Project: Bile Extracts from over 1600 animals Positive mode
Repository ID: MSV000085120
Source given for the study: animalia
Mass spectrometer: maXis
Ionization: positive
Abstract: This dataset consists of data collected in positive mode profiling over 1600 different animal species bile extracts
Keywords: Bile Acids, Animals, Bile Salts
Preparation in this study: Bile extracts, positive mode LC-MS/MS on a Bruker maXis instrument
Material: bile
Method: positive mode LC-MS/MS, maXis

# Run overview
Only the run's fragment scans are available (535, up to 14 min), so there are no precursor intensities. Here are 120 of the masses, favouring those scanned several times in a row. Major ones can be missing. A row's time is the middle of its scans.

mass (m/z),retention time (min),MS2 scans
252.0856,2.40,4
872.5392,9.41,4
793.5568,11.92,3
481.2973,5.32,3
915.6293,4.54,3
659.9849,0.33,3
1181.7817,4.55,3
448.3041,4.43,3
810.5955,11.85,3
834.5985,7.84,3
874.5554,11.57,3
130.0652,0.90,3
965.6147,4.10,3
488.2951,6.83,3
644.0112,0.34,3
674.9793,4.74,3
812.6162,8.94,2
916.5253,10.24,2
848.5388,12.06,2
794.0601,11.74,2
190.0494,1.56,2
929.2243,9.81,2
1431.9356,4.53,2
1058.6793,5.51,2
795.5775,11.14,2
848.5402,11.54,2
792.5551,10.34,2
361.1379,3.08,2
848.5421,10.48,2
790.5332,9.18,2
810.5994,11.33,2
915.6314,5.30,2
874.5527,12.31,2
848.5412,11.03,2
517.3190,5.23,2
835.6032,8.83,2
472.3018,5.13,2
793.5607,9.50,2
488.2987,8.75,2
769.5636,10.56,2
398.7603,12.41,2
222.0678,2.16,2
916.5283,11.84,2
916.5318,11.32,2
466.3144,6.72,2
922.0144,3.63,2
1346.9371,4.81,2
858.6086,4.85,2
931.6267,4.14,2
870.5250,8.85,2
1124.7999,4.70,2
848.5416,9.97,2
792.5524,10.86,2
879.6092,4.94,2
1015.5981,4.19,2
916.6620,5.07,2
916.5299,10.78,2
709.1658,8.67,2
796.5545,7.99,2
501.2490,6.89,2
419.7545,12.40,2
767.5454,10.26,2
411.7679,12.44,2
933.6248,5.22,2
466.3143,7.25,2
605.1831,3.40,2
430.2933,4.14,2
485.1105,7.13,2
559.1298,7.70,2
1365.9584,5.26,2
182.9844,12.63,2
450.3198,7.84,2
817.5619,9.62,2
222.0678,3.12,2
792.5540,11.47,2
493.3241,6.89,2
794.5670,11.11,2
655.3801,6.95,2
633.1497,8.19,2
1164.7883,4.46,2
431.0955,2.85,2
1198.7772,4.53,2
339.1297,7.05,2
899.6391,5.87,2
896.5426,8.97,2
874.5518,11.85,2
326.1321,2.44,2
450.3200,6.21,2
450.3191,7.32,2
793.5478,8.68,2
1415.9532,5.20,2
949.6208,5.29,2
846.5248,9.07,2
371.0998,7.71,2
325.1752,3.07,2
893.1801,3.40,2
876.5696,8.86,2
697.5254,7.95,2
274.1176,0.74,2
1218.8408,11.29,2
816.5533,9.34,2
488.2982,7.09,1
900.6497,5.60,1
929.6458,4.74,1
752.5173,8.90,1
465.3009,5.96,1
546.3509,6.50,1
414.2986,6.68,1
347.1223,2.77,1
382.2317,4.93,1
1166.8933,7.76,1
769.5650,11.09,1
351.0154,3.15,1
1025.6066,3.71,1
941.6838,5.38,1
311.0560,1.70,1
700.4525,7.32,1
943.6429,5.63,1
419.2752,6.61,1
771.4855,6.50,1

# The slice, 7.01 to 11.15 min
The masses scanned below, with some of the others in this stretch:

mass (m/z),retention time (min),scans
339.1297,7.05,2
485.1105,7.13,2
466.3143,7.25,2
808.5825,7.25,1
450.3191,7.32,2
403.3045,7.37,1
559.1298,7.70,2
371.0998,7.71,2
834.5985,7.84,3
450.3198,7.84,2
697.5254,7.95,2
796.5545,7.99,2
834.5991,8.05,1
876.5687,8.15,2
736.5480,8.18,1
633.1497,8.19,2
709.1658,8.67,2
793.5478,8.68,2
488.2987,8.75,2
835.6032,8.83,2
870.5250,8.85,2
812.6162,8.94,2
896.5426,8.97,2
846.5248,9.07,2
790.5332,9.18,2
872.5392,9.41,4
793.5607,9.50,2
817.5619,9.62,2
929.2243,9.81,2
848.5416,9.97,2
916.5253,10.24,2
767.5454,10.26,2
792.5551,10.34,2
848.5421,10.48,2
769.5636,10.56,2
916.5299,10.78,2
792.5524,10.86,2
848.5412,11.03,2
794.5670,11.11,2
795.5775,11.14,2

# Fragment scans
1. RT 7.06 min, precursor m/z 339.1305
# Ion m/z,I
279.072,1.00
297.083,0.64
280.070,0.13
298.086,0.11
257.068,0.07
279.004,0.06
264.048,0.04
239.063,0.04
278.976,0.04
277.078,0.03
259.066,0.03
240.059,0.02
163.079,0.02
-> Mass differences fit C3H6 to 297.083. Tentative composition C17H18F3N2O2+.
Candidates for C17H17F3N2O2 [M+H]+, with the chance of each:
Cc1c(Nc2ncccc2C(=O)OC(C)C)cccc1C(F)(F)F 24%
other 76%

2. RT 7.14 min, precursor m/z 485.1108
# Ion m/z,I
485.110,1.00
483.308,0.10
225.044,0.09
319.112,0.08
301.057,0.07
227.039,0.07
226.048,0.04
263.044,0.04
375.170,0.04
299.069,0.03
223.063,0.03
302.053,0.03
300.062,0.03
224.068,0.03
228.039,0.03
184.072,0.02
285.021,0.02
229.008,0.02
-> Reads as siloxane background ion.

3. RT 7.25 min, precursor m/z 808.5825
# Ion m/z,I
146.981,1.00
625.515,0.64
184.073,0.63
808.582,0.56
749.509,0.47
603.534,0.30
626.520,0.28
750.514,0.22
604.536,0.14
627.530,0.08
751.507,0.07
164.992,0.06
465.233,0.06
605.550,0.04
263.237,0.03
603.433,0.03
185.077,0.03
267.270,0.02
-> Mass differences fit C3H9N to 749.509. The ion is C46H83NO8P+. This scan alone may not settle the call.

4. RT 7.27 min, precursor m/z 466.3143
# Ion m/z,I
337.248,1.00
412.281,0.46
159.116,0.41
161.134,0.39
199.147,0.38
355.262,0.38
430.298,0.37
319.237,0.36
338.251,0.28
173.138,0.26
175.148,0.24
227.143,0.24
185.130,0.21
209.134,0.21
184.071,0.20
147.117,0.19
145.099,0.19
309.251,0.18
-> Mass differences fit 3 H2O to 412.281. The ion is C26H44NO6+. This scan alone may not settle the call.

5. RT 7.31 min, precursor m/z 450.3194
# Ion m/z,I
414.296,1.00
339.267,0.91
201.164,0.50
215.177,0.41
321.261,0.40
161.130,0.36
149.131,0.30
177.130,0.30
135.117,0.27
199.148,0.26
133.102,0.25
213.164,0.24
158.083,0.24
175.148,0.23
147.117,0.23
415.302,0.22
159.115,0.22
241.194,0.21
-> Likely Glycoursodeoxycholic acid, CC(CCC(=O)NCC(=O)O)C1CCC2C3C(O)CC4CC(O)CCC4(C)C3CCC12C (C26H43NO5, [M+H]+). Likely class: Steroids and steroid derivatives.
Candidates for C26H43NO5 [M+H]+, with the chance of each:
Glycoursodeoxycholic acid, CC(CCC(=O)NCC(=O)O)C1CCC2C3C(O)CC4CC(O)CCC4(C)C3CCC12C 81%
glycodeoxycholic acid, CC(CCC(=O)NCC(=O)O)C1CCC2C3CCC4CC(O)CCC4(C)C3CC(O)C12C 3%
other 16%

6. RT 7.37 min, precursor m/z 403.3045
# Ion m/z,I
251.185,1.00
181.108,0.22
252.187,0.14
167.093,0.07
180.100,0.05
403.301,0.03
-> Tentative formulas, best first: C23H39N4O2+ 0.29. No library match.

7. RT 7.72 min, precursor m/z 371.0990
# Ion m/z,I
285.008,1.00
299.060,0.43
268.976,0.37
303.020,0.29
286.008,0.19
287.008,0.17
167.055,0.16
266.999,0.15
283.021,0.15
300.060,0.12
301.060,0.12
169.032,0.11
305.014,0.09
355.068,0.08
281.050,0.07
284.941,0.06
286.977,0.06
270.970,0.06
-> Reads as siloxane background ion.

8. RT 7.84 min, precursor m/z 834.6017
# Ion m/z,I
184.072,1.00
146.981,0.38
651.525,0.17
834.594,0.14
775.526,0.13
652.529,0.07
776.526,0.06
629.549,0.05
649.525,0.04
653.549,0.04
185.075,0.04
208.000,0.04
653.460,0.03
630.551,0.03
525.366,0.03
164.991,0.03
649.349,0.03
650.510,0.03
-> Mass differences fit C3H9N to 775.526. Ion C48H85NO8P+, likely [M+H]+ of C48H84NO8P; structure open. Likely class: Glycerophospholipids. This scan alone may not settle the call.

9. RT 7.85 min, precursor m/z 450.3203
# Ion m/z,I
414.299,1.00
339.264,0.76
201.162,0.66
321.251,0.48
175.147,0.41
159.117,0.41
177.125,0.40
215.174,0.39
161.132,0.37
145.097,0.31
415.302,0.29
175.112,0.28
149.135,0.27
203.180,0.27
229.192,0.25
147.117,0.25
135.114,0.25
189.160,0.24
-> Mass differences fit 2 H2O to 414.299. The ion is C26H44NO5+. This scan alone may not settle the call.

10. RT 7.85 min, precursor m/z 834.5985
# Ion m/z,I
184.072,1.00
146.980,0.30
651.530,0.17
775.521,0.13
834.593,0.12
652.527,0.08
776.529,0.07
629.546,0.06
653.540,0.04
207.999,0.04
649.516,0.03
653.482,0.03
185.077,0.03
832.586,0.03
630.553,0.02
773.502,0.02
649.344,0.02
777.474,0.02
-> Ion C48H85NO8P+, likely [M+H]+ of C48H84NO8P; structure open. This scan alone may not settle the call.

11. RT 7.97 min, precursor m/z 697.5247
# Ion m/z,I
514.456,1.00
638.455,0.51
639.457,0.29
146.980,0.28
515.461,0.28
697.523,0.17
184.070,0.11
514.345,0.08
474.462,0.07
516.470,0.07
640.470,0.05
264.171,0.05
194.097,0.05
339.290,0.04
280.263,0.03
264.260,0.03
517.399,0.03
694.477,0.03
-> Ion C37H75N2NaO6P+, likely [M+Na]+ of C37H75N2O6P; structure open. Likely class: Sphingolipids.

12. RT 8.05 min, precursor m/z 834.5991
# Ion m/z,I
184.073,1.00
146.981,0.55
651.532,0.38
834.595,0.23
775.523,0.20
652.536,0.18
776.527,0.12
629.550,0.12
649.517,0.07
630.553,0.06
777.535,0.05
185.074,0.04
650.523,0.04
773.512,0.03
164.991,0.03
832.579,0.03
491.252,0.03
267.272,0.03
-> Mass differences fit C3H9N to 775.523. Probably PC 40:6, C48H84NO8P, as [M+H]+. This scan alone may not settle the call.

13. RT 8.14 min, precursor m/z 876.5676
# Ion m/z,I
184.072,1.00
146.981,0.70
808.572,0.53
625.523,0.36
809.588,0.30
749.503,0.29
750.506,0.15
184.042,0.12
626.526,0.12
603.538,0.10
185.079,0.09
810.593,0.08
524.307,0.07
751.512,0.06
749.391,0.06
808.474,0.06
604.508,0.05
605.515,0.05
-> Tentative composition C47H84NNaO10P+. This ion alone may not settle the call.

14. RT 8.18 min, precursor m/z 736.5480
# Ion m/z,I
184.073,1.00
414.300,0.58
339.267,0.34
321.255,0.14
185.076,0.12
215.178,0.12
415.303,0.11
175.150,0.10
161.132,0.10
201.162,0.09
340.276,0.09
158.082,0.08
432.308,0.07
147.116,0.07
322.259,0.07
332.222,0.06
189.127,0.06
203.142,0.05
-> By mass alone: 161.132 C12H17+, 147.116 C11H15+. No confident formula. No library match.

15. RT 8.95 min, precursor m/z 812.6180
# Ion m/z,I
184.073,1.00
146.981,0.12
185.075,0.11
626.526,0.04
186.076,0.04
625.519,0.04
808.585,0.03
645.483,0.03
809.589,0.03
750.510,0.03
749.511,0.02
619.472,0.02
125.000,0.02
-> Ion C46H87NO8P+, likely [M+H]+ of C46H86NO8P; structure open. Likely class: Glycerophospholipids.

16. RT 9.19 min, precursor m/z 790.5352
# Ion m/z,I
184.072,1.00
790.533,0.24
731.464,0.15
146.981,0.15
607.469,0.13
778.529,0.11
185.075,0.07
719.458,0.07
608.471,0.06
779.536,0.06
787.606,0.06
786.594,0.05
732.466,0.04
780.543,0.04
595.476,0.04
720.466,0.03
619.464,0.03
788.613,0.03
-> The ion is C43H78NNaO8P+.

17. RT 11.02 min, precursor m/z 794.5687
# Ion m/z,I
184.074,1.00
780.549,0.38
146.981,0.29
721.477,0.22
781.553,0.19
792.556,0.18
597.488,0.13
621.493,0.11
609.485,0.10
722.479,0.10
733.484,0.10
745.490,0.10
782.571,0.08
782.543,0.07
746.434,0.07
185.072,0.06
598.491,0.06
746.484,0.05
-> Ion C45H81NO8P+, likely [M+H]+ of C45H80NO8P; structure open. Likely class: Glycerophospholipids.

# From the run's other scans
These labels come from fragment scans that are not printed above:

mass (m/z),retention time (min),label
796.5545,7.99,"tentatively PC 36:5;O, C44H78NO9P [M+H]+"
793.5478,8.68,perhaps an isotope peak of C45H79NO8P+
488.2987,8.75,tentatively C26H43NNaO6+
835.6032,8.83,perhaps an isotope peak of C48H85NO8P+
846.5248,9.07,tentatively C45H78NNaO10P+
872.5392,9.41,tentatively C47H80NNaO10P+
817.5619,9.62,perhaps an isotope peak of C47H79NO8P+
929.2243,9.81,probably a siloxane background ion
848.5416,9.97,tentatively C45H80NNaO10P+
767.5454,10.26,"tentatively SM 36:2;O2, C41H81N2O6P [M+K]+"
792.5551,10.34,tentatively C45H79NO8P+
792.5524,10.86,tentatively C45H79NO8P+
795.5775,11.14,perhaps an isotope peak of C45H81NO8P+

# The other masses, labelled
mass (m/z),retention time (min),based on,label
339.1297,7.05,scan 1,tentatively C17H18F3N2O2+
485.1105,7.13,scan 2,probably a siloxane background ion
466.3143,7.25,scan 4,probably C26H44NO6+
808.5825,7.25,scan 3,probably C46H83NO8P+
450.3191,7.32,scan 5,"likely Glycoursodeoxycholic acid, C26H43NO5 [M+H]+"
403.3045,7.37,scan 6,no label
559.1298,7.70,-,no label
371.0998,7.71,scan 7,probably a siloxane background ion
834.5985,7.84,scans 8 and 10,probably C48H84NO8P [M+H]+
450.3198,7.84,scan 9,probably C26H44NO5+
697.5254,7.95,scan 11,probably C37H75N2O6P [M+Na]+
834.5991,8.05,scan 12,"likely PC 40:6, C48H84NO8P [M+H]+"
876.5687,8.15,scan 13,tentatively C47H84NNaO10P+
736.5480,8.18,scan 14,no label
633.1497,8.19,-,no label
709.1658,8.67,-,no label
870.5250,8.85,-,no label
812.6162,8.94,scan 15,probably C46H86NO8P [M+H]+
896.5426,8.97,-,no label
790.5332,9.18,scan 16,C43H78NNaO8P+
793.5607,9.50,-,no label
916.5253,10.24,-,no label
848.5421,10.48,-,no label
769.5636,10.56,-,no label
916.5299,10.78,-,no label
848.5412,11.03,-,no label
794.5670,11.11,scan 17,probably C45H80NO8P [M+H]+